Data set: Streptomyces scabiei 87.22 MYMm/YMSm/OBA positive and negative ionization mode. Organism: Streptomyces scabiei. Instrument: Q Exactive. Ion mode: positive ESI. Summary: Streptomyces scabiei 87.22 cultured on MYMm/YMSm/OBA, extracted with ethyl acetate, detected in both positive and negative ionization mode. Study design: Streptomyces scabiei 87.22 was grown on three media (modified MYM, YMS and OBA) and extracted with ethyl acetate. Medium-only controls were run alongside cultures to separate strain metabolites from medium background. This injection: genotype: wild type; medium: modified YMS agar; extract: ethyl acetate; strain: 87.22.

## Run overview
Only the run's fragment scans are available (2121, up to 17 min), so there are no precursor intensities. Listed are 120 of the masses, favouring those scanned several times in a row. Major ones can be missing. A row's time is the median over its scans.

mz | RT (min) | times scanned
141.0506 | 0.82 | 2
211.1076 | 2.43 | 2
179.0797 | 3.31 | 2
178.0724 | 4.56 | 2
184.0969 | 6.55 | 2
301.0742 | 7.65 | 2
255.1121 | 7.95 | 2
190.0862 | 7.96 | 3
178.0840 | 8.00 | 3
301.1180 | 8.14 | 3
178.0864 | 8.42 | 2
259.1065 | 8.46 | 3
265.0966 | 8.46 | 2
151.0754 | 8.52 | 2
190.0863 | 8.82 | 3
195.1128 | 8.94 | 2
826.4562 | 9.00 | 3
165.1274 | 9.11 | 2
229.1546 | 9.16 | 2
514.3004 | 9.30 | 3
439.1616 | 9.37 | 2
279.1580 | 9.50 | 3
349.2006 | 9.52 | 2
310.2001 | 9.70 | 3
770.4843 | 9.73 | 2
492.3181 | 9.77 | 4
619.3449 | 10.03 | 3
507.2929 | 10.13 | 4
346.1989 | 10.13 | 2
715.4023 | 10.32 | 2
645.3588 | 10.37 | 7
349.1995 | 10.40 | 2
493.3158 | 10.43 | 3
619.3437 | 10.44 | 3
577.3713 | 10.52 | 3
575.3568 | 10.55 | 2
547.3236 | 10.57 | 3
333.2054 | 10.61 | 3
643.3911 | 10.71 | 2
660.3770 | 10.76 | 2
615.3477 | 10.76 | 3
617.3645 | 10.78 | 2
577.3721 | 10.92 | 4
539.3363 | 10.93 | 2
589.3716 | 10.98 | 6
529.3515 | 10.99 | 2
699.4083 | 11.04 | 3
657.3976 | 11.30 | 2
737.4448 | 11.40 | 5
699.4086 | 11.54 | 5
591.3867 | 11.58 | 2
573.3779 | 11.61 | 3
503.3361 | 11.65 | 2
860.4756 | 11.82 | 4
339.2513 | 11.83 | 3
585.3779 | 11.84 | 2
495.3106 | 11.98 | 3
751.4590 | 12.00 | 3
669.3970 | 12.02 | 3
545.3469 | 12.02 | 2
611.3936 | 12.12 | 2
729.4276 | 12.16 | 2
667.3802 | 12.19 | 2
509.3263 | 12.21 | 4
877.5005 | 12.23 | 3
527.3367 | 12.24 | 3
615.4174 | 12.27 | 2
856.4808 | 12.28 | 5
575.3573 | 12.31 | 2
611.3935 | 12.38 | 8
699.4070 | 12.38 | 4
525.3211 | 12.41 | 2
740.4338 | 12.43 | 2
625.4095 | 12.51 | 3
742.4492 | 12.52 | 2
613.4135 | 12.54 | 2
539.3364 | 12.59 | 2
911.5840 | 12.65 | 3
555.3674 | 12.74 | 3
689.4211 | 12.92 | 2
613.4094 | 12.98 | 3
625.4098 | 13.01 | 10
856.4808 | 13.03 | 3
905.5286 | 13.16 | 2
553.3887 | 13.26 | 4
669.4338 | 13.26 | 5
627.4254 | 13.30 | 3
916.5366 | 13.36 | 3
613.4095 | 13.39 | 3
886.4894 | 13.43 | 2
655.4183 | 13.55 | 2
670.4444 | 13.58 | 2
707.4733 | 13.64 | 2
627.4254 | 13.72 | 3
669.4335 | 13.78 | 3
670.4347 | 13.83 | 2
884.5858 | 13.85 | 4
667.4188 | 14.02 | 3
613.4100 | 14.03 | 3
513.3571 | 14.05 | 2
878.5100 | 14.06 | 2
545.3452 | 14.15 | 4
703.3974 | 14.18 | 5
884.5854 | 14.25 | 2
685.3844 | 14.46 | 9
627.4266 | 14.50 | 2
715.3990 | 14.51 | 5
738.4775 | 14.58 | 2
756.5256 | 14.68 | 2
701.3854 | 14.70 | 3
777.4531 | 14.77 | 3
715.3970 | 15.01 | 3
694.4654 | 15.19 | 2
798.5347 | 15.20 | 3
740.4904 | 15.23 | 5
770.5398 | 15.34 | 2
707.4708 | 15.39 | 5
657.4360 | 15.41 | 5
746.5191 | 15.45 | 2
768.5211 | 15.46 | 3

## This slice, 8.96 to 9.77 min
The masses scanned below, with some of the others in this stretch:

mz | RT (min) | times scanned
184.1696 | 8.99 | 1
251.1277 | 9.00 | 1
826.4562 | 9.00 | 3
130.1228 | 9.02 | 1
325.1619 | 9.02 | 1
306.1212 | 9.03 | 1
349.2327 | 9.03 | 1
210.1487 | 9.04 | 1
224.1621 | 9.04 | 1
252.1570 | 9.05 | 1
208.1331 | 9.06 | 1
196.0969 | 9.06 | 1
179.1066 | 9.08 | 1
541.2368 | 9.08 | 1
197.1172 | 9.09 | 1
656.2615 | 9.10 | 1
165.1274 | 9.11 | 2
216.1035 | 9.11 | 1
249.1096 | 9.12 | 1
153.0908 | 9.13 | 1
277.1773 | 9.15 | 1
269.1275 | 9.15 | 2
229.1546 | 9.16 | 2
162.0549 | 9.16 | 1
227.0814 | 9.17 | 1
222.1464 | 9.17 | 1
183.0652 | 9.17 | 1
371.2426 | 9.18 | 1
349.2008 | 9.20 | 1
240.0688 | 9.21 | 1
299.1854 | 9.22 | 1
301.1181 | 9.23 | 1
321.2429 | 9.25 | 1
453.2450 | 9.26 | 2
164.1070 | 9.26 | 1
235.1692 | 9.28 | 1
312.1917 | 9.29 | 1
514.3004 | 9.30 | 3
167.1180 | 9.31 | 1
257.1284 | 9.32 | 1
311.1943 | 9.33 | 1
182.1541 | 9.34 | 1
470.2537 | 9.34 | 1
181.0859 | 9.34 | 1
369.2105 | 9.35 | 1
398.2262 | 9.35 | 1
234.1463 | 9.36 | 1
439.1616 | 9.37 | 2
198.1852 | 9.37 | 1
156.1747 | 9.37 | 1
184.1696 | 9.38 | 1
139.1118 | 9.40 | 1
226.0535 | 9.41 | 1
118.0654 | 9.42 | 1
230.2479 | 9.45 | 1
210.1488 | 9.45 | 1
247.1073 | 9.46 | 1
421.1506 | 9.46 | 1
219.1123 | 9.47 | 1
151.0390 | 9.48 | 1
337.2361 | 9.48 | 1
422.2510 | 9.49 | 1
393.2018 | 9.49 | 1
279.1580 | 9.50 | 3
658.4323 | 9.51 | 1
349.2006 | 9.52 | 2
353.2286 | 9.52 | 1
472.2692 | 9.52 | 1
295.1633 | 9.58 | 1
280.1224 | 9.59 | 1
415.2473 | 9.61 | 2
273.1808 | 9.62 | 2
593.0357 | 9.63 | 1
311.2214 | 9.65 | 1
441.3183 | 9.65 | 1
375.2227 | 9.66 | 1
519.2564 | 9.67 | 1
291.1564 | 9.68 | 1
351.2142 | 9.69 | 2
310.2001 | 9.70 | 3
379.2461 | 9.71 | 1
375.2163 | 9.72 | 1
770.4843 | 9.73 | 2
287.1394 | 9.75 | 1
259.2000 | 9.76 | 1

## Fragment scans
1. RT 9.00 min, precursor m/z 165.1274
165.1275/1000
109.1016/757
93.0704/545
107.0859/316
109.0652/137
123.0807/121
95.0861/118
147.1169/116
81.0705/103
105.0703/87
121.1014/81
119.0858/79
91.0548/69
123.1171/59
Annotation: Composition C11H17O+; not identified further.
Peak assignments: 81.0705 C6H9+ (C5H8O lost) | 91.0548 C7H7+ (C4H10O lost) | 93.0704 C7H9+ (C4H8O lost) | 95.0861 C7H11+ (C4H6O lost) | 105.0703 C8H9+ (C3H8O lost) | 107.0859 C8H11+ (C3H6O lost) | 109.0652 C7H9O+ (C4H8 lost) | 109.1016 C8H13+ (C3H4O lost) | 119.0858 C9H11+ (C2H6O lost) | 121.1014 C9H13+ (C2H4O lost) | 123.0807 C8H11O+ (C3H6 lost) | 123.1171 C9H15+ (C2H2O lost) | 147.1169 C11H15+ (H2O lost) | 165.1275 precursor

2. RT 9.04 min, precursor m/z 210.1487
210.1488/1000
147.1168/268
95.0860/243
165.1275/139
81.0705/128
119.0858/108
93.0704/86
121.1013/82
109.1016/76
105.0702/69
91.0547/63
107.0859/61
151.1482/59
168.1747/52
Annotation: Composition C12H20NO2+; not identified further.
Peak assignments: 81.0705 C6H9+ | 91.0547 C7H7+ | 93.0704 C7H9+ | 95.0860 C7H11+ | 105.0702 C8H9+ | 107.0859 C8H11+ | 109.1016 C8H13+ | 119.0858 C9H11+ (C3H9NO2 lost) | 121.1013 C9H13+ (C3H7NO2 lost) | 147.1168 C11H15+ (CH5NO2 lost) | 151.1482 C11H19+ (CHNO2 lost) | 165.1275 C11H17O+ (CH3NO lost) | 210.1488 precursor

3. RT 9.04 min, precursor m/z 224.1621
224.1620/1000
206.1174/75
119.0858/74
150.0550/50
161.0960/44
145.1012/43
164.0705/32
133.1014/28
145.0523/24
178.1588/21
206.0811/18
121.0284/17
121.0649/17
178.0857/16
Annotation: No formula scored well. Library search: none.

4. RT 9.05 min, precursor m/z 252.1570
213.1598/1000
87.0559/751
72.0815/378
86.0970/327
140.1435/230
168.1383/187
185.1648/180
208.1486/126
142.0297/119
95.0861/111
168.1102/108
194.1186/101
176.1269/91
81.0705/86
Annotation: Composition C12H23NNaO3+; not identified further. This ion alone may not settle the call. Some main peaks are unassigned, so the spectrum may be mixed.

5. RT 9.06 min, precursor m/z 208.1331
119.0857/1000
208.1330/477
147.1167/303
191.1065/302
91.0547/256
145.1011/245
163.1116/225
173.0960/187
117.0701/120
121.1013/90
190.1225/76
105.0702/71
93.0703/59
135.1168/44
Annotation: Composition C12H18NO2+; not identified further.
Peak assignments: 91.0547 C7H7+ | 93.0703 C7H9+ | 105.0702 C8H9+ | 117.0701 C9H9+ (C3H9NO2 lost) | 119.0857 C9H11+ (C3H7NO2 lost) | 121.1013 C9H13+ (C3H5NO2 lost) | 135.1168 C10H15+ (C2H3NO2 lost) | 145.1011 C11H13+ (CH5NO2 lost) | 147.1167 C11H15+ (CH3NO2 lost) | 163.1116 C11H15O+ (CH3NO lost) | 173.0960 C12H13O+ (H2O + NH3 lost) | 190.1225 C12H16NO+ (H2O lost) | 191.1065 C12H15O2+ (NH3 lost) | 208.1330 precursor

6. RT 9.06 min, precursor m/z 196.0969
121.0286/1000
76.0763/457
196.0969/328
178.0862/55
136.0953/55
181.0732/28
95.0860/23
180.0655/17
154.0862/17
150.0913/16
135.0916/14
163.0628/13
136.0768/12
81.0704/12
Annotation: Likely formula C10H13NO3 ([M+H]+, ion C10H14NO3+). Likely class: Benzene and substituted derivatives.
Ranked candidates for C10H13NO3 [M+H]+: 2-hydroxy-N-(3-hydroxypropyl)benzamide, O=C(NCCCO)c1ccccc1O (in silico): 0.06 | 2-hydroxy-N-[(2R)-1-hydroxypropan-2-yl]benzamide, CC(CO)NC(=O)c1ccccc1O: 0.04 | none of these: 0.90
Peak assignments: 76.0763 C3H10NO+ | 121.0286 C7H5O2+ (C3H9NO lost) | 178.0862 C10H12NO2+ (H2O lost) | 196.0969 precursor

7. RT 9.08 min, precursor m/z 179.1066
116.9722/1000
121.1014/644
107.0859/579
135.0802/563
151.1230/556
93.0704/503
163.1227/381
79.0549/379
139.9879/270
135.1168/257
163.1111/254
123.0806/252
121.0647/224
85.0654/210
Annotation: Composition C11H15O2+; not identified further.
Peak assignments: 79.0549 C6H7+ | 85.0654 C5H9O+ (C6H6O lost) | 93.0704 C7H9+ (C4H6O2 lost) | 107.0859 C8H11+ (C3H4O2 lost) | 121.0647 C8H9O+ (C3H6O lost) | 121.1014 C9H13+ (C2H2O2 lost) | 123.0806 C8H11O+ (C3H4O lost) | 135.0802 C9H11O+ (C2H4O lost) | 135.1168 C10H15+ (CO2 lost)

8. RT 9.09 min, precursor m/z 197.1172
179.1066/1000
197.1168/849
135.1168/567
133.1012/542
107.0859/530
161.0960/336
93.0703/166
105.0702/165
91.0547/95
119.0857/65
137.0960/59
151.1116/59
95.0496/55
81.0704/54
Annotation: Loliolide, C11H16O3, [M+H]+, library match (level 2). SMILES C1(O)CC(C)(C)C2=CC(=O)OC2(C)C1. (Benzofurans).
Peak assignments: 81.0704 C6H9+ | 91.0547 C7H7+ | 93.0703 C7H9+ | 95.0496 C6H7O+ | 105.0702 C8H9+ (C3H8O3 lost) | 107.0859 C8H11+ (C3H6O3 lost) | 119.0857 C9H11+ (C2H6O3 lost) | 133.1012 C10H13+ (CH2O2 + H2O lost) | 135.1168 C10H15+ (CH2O3 lost) | 137.0960 C9H13O+ (C2H4O2 lost) | 151.1116 C10H15O+ (CH2O2 lost) | 161.0960 C11H13O+ (2 H2O lost) | 179.1066 C11H15O2+ (H2O lost) | 197.1168 precursor

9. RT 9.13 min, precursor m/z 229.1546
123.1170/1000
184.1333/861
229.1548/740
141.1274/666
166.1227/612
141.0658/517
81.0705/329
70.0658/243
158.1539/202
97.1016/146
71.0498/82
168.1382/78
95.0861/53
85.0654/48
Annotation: Best ion formula, uncertain: C11H21N2O3+.
Peak assignments: 70.0658 C4H8N+ | 71.0498 C4H7O+ | 81.0705 C6H9+ | 85.0654 C5H9O+ | 95.0861 C7H11+ | 97.1016 C7H13+ | 123.1170 C9H15+ | 141.0658 C6H9N2O2+ (C5H12O lost) | 141.1274 C9H17O+ (C2H4N2O2 lost) | 158.1539 C9H20NO+ (C2HNO2 lost) | 166.1227 C10H16NO+ (CH5NO2 lost) | 168.1382 C10H18NO+ (CH3NO2 lost) | 184.1333 C10H18NO2+ (CH3NO lost) | 229.1548 precursor

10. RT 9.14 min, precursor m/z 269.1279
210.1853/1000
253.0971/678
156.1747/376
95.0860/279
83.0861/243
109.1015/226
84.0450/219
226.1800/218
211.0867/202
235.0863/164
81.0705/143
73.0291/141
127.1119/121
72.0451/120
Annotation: Low-mass fragments fit 127.1119 C8H15O+, 109.1015 C8H13+, 95.0860 C7H11+, 84.0450 C4H6NO+, 83.0861 C6H11+, 81.0705 C6H9+. Commonly read as 84.0450 (glutamate or glutamine fragment), though other structures fit. No formula scored well. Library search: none.

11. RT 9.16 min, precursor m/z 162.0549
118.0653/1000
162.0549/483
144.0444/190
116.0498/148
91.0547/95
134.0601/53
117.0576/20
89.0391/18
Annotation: C9H7NO2, seen as [M+H]+. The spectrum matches Indole-3-carboxylic acid, O=C(O)c1c[nH]c2ccccc12 (MSI level 2). No standard was run, so an isomer is possible. Belongs to Organoheterocyclic compounds > Indoles and derivatives.
Peak assignments: 89.0391 C7H5+ (C2H3NO2 lost) | 91.0547 C7H7+ (C2HNO2 lost) | 116.0498 C8H6N+ (CH2O2 lost) | 118.0653 C8H8N+ (CO2 lost) | 134.0601 C8H8NO+ (CO lost) | 144.0444 C9H6NO+ (H2O lost) | 162.0549 precursor

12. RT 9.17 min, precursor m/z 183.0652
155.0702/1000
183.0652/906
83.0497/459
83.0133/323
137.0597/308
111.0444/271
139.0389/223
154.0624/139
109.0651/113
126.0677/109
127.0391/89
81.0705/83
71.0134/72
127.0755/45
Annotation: Likely formula C9H10O4 ([M+H]+, ion C9H11O4+).
Peak assignments: 71.0134 C3H3O2+ | 81.0705 C6H9+ | 83.0133 C4H3O2+ | 83.0497 C5H7O+ | 109.0651 C7H9O+ (C2H2O3 lost) | 111.0444 C6H7O2+ (C3H4O2 lost) | 127.0391 C6H7O3+ (C3H4O lost) | 127.0755 C7H11O2+ (C2O2 lost) | 137.0597 C8H9O2+ (CH2O2 lost) | 139.0389 C7H7O3+ (C2H4O lost) | 154.0624 C8H10O3+• | 155.0702 C8H11O3+ (CO lost) | 183.0652 precursor

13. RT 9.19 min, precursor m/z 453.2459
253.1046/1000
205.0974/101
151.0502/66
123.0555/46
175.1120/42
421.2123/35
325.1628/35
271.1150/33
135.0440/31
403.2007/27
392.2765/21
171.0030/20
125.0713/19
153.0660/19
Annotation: No formula scored well. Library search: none.

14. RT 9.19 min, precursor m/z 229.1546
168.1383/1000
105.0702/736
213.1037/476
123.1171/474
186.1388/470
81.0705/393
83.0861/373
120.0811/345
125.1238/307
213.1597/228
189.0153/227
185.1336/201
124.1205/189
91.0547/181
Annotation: Best ion formula, uncertain: C11H21N2O3+. A better scan would help confirm this.
Peak assignments: 81.0705 C6H9+ | 83.0861 C6H11+ | 91.0547 C7H7+ | 105.0702 C8H9+ | 120.0811 C8H10N+ | 123.1171 C9H15+ | 168.1383 C10H18NO+ (CH3NO2 lost)

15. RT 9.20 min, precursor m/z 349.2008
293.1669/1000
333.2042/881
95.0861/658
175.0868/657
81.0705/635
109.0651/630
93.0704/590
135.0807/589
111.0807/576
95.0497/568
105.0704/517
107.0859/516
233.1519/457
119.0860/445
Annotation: Low-mass fragments fit 135.0807 C9H11O+, 119.0860 C9H11+, 111.0807 C7H11O+, 109.0651 C7H9O+, 107.0859 C8H11+, 105.0704 C8H9+, 95.0861 C7H11+, 95.0497 C6H7O+, 93.0704 C7H9+, 81.0705 C6H9+. No formula scored well. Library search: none.

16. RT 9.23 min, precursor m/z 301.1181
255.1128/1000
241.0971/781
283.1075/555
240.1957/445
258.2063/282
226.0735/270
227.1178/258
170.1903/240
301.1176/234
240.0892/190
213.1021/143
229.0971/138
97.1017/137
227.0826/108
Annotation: Likely formula C16H16N2O4 ([M+H]+, ion C16H17N2O4+).
Ranked candidates for C16H16N2O4 [M+H]+: C=CC1=C(C)C(=CC2=NC(=O)C(CCC(=O)O)=C2C)NC1=O: 0.15 | none of these: 0.85
Peak assignments: 213.1021 C13H13N2O+ (C3H4O3 lost) | 226.0735 C13H10N2O2+• | 227.0826 C13H11N2O2+ (C3H6O2 lost) | 227.1178 C14H15N2O+ (C2H2O3 lost) | 229.0971 C13H13N2O2+ (C3H4O2 lost) | 240.0892 C14H12N2O2+• | 241.0971 C14H13N2O2+ (C2H4O2 lost) | 255.1128 C15H15N2O2+ (CH2O2 lost) | 283.1075 C16H15N2O3+ (H2O lost) | 301.1176 precursor

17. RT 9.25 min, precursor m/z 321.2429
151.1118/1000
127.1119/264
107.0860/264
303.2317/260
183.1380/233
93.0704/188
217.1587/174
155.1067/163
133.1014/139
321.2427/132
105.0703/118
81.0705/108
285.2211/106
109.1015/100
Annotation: Composition C20H33O3+; not identified further.
Peak assignments: 81.0705 C6H9+ | 93.0704 C7H9+ | 105.0703 C8H9+ | 107.0860 C8H11+ | 109.1015 C8H13+ | 127.1119 C8H15O+ | 133.1014 C10H13+ | 151.1118 C10H15O+ | 155.1067 C9H15O2+ | 183.1380 C11H19O2+ | 217.1587 C15H21O+ | 285.2211 C20H29O+ (2 H2O lost) | 303.2317 C20H31O2+ (H2O lost) | 321.2427 precursor

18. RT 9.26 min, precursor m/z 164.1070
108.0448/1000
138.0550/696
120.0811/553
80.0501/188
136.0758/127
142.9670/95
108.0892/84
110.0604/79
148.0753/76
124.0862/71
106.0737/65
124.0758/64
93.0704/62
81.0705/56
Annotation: Composition C10H14NO+; not identified further.
Peak assignments: 80.0501 C5H6N+ (C5H8O lost) | 81.0705 C6H9+ (C4H5NO lost) | 93.0704 C7H9+ (C3H5NO lost) | 108.0448 C6H6NO+ (C4H8 lost) | 110.0604 C6H8NO+ (C4H6 lost) | 120.0811 C8H10N+ (C2H4O lost) | 124.0758 C7H10NO+ (C3H4 lost) | 136.0758 C8H10NO+ (C2H4 lost) | 148.0753 C9H10NO+ (CH4 lost)

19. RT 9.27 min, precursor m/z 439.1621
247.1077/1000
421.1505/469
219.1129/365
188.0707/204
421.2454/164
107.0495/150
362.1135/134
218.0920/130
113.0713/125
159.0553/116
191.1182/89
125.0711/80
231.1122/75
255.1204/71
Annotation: Tentatively O-thaxtomin A, CN1C(=O)C(O)(Cc2ccccc2O)N(C)C(=O)C1Cc1c[nH]c2cccc([N+](=O)[O-])c12 or a related isomer (C22H22N4O6, [M+H]+). Likely class: Carboxylic acids and derivatives.
Peak assignments: 107.0495 C7H7O+ | 113.0713 C5H9N2O+ | 125.0711 C6H9N2O+ | 159.0553 C9H7N2O+ | 188.0707 C11H10NO2+ | 191.1182 C11H15N2O+ | 218.0920 C11H12N3O2+ | 219.1129 C12H15N2O2+ | 231.1122 C13H15N2O2+ | 247.1077 C13H15N2O3+ | 362.1135 C20H16N3O4+ (C2H7NO2 lost) | 421.1505 C22H21N4O5+ (H2O lost)

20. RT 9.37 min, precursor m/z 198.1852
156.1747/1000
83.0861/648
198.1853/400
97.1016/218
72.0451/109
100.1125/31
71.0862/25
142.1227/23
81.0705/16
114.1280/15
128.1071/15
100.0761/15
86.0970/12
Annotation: Likely formula C12H23NO ([M+H]+, ion C12H24NO+).
Peak assignments: 72.0451 C3H6NO+ | 83.0861 C6H11+ | 97.1016 C7H13+ | 156.1747 C10H22N+ (C2H2O lost) | 198.1853 precursor

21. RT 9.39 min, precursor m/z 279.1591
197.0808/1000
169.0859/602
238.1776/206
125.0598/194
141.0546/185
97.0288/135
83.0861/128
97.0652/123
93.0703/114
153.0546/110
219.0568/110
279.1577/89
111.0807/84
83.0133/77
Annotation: Likely formula C16H22O4 ([M+H]+, ion C16H23O4+).
Peak assignments: 83.0133 C4H3O2+ | 83.0861 C6H11+ | 93.0703 C7H9+ | 97.0288 C5H5O2+ | 97.0652 C6H9O+ | 111.0807 C7H11O+ | 125.0598 C7H9O2+ | 141.0546 C7H9O3+ | 153.0546 C8H9O3+ | 169.0859 C9H13O3+ | 197.0808 C10H13O4+ (C6H10 lost) | 279.1577 precursor

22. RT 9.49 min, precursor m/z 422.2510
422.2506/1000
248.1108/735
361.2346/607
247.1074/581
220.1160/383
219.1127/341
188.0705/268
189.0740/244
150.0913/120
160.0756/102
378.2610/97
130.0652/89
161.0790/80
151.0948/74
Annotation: Precursor loses CO2 to 378.2610. Low-mass fragments fit 160.0756 C10H10NO+, 150.0913 C9H12NO+, 130.0652 C9H8N+. No formula scored well. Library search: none.

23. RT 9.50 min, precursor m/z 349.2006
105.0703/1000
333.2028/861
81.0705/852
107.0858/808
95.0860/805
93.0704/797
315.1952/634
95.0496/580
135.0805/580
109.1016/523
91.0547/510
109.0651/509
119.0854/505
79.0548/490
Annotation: Likely formula C20H28O5 ([M+H]+, ion C20H29O5+). A better scan would help confirm this.
Peak assignments: 79.0548 C6H7+ | 81.0705 C6H9+ | 91.0547 C7H7+ | 93.0704 C7H9+ | 95.0496 C6H7O+ | 95.0860 C7H11+ | 105.0703 C8H9+ | 107.0858 C8H11+ | 109.0651 C7H9O+ | 109.1016 C8H13+ | 119.0854 C9H11+ | 135.0805 C9H11O+

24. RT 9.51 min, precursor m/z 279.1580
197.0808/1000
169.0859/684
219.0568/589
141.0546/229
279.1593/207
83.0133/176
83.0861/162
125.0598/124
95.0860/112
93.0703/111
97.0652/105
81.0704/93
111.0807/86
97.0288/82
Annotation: Likely formula C16H22O4 ([M+H]+, ion C16H23O4+).
Peak assignments: 81.0704 C6H9+ | 83.0133 C4H3O2+ | 83.0861 C6H11+ | 93.0703 C7H9+ | 95.0860 C7H11+ | 97.0288 C5H5O2+ | 97.0652 C6H9O+ | 111.0807 C7H11O+ | 125.0598 C7H9O2+ | 141.0546 C7H9O3+ | 169.0859 C9H13O3+ | 197.0808 C10H13O4+ (C6H10 lost) | 279.1593 precursor

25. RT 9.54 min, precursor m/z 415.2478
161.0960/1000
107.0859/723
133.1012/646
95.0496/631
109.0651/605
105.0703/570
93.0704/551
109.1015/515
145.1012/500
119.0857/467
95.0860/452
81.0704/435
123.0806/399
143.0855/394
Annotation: Level 3: related to the [M+H]+ ion of Atranone B, COC1=C(C(C)C)C2CC=C(C)C3OC(C)(O)C4C(=O)OC(=C(C)CCC2(C)OC1=O)C34, with -O2 (-31.9898 Da). So [M+H]+ of C25H34O5. The link is tentative.
Peak assignments: 81.0704 C6H9+ | 93.0704 C7H9+ | 95.0496 C6H7O+ | 95.0860 C7H11+ | 105.0703 C8H9+ | 107.0859 C8H11+ | 109.0651 C7H9O+ | 109.1015 C8H13+ | 119.0857 C9H11+ | 123.0806 C8H11O+ | 133.1012 C10H13+ | 143.0855 C11H11+ | 145.1012 C11H13+ | 161.0960 C11H13O+

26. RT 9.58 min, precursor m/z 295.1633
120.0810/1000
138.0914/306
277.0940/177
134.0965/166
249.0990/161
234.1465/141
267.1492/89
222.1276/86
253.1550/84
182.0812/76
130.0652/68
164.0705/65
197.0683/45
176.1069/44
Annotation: Low-mass fragments fit 138.0914 C8H12NO+. No formula scored well. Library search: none.

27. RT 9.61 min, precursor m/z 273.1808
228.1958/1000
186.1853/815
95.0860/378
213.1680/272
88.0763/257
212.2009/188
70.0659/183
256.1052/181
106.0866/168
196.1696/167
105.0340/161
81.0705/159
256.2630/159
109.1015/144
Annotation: Low-mass fragments fit 109.1015 C8H13+, 106.0866 C4H12NO2+, 95.0860 C7H11+, 88.0763 C4H10NO+, 81.0705 C6H9+. No formula scored well. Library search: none.

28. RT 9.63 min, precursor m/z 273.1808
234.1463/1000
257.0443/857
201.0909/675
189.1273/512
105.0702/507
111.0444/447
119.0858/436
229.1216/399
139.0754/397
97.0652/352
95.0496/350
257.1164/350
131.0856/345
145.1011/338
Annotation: Best ion formula, uncertain: C13H25N2O4+. This spectrum alone may not be enough to confirm it.
Peak assignments: 95.0496 C6H7O+ | 97.0652 C6H9O+ | 105.0702 C8H9+ | 111.0444 C6H7O2+ | 119.0858 C9H11+ | 131.0856 C10H11+ | 139.0754 C8H11O2+ | 145.1011 C11H13+

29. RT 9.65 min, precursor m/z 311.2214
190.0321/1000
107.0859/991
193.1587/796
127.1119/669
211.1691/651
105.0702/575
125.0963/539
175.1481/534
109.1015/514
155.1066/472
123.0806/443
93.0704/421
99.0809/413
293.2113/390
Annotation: Composition C18H31O4+; not identified further.
Peak assignments: 93.0704 C7H9+ | 99.0809 C6H11O+ | 105.0702 C8H9+ | 107.0859 C8H11+ | 109.1015 C8H13+ | 123.0806 C8H11O+ | 125.0963 C8H13O+ | 127.1119 C8H15O+ | 155.1066 C9H15O2+ | 175.1481 C13H19+ | 193.1587 C13H21O+ | 211.1691 C13H23O2+ | 293.2113 C18H29O3+ (H2O lost)

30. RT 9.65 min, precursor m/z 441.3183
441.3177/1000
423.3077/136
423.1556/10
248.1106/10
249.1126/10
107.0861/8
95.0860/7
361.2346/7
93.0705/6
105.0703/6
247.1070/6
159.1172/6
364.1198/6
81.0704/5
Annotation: Precursor loses H2O to 423.3077. Low-mass fragments fit 107.0861 C8H11+. Candidate ion formulas, none certain: C23H46NaO6+, score 0.47. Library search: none.

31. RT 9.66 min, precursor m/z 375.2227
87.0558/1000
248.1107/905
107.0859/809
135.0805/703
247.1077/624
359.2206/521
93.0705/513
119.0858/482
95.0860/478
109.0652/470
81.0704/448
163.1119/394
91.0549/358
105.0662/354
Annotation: Low-mass fragments fit 163.1119 C11H15O+, 135.0805 C9H11O+, 119.0858 C9H11+, 109.0652 C7H9O+, 107.0859 C8H11+, 105.0662 C3H9N2O2+, 95.0860 C7H11+, 93.0705 C7H9+, 87.0558 C3H7N2O+, 81.0704 C6H9+. No formula scored well. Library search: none.

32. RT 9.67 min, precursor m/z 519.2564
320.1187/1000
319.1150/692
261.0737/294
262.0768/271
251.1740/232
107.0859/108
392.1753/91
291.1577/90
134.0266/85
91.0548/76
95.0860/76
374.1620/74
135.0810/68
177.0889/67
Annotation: Best ion formula, uncertain: C26H40NaO9+.

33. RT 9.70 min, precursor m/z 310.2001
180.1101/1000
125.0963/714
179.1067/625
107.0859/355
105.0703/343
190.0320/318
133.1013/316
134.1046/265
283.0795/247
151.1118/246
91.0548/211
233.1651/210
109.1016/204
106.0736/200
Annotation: Best ion formula, uncertain: C17H28NO4+.
Peak assignments: 91.0548 C7H7+ | 105.0703 C8H9+ | 107.0859 C8H11+ | 109.1016 C8H13+ | 125.0963 C8H13O+ | 133.1013 C10H13+ | 151.1118 C10H15O+ | 179.1067 C11H15O2+

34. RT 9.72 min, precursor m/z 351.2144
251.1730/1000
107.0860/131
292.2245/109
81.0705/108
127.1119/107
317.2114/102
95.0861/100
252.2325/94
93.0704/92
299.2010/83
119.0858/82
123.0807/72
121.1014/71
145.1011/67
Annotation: Best ion formula, uncertain: C18H32NaO5+. This spectrum alone may not be enough to confirm it. Some main peaks are unassigned, so the spectrum may be mixed.

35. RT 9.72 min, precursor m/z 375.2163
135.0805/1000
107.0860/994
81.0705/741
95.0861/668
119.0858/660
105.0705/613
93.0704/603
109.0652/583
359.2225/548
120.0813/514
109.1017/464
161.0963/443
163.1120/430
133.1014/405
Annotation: Low-mass fragments fit 163.1120 C11H15O+, 135.0805 C9H11O+, 133.1014 C10H13+, 120.0813 C8H10N+, 119.0858 C9H11+, 109.1017 C8H13+, 109.0652 C7H9O+, 107.0860 C8H11+, 105.0705 C8H9+, 95.0861 C7H11+, 93.0704 C7H9+, 81.0705 C6H9+. Commonly read as 120.0813 (phenylalanine immonium), though other structures fit. No formula scored well. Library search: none.

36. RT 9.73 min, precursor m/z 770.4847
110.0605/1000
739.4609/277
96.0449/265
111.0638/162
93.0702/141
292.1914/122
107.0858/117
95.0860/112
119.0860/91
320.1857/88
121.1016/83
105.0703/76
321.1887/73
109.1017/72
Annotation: Low-mass fragments fit 121.1016 C9H13+, 119.0860 C9H11+, 110.0605 C6H8NO+, 109.1017 C8H13+, 107.0858 C8H11+, 105.0703 C8H9+, 96.0449 C5H6NO+, 95.0860 C7H11+, 93.0702 C7H9+. No formula scored well. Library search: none.

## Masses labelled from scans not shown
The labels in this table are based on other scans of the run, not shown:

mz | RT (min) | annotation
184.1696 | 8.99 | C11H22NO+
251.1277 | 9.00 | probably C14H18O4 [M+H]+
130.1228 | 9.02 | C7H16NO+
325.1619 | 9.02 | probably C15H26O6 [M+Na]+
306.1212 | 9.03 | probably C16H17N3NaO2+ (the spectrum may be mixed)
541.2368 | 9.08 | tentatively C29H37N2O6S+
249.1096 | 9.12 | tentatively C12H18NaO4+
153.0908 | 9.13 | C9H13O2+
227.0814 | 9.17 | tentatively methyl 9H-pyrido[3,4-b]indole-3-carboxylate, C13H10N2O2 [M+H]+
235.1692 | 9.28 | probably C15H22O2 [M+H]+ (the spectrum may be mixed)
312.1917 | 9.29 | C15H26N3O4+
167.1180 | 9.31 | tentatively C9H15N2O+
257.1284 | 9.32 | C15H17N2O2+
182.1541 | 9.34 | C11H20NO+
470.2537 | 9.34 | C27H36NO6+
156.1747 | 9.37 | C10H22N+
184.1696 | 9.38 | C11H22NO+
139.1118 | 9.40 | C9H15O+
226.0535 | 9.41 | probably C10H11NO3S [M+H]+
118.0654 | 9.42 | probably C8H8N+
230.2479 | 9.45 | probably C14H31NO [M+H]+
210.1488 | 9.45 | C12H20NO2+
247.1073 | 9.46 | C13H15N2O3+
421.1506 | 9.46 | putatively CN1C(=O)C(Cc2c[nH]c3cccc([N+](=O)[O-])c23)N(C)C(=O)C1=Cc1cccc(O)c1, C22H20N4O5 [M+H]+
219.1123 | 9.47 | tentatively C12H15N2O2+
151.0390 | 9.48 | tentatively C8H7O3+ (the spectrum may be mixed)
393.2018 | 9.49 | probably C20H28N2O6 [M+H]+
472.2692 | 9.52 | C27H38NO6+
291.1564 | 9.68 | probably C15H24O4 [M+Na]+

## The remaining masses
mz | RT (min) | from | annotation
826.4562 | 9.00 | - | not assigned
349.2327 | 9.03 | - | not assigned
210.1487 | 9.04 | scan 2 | C12H20NO2+
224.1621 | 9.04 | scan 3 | not assigned
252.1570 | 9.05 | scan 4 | probably C12H23NNaO3+ (the spectrum may be mixed)
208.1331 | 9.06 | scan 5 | C12H18NO2+
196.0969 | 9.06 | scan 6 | probably C10H13NO3 [M+H]+
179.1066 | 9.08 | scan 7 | C11H15O2+
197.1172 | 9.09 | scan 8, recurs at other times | putatively Loliolide, C11H16O3 [M+H]+ (perhaps background, or a peak's tail)
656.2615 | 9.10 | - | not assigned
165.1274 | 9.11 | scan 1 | C11H17O+
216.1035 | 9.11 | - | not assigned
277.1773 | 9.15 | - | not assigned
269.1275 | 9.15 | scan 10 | not assigned
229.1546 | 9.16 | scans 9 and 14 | tentatively C11H21N2O3+
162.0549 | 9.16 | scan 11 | putatively Indole-3-carboxylic acid, C9H7NO2 [M+H]+
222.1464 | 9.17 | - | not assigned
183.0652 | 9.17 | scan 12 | probably C9H10O4 [M+H]+
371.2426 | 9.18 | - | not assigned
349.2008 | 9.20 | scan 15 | not assigned
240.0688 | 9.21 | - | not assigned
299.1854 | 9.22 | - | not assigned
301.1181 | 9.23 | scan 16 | probably C16H16N2O4 [M+H]+
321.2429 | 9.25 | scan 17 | C20H33O3+
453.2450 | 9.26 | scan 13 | not assigned
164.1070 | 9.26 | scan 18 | C10H14NO+
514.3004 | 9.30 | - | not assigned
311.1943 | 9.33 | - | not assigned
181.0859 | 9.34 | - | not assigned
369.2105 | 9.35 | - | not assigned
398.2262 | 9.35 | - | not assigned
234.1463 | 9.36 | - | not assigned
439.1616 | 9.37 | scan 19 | tentatively O-thaxtomin A or an isomer, C22H22N4O6 [M+H]+
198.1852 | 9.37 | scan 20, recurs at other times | probably C12H23NO [M+H]+ (perhaps background, or a peak's tail)
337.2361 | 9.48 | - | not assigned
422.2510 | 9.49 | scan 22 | not assigned
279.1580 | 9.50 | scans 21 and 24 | probably C16H22O4 [M+H]+
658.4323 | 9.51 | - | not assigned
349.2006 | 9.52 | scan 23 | probably C20H28O5 [M+H]+
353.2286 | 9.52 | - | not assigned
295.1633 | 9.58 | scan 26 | not assigned
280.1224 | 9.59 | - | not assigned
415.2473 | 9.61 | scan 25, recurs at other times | probably C25H34O5 [M+H]+ (perhaps background, or a peak's tail)
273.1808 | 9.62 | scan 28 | tentatively C13H25N2O4+
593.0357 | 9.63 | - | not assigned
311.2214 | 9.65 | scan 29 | C18H31O4+
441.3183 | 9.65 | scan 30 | not assigned
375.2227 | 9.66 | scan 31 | not assigned
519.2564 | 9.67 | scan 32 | tentatively C26H40NaO9+
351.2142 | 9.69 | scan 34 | tentatively C18H32NaO5+ (the spectrum may be mixed)
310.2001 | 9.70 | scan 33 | tentatively C17H28NO4+
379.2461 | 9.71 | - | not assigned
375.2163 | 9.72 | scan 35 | not assigned
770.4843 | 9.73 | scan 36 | not assigned
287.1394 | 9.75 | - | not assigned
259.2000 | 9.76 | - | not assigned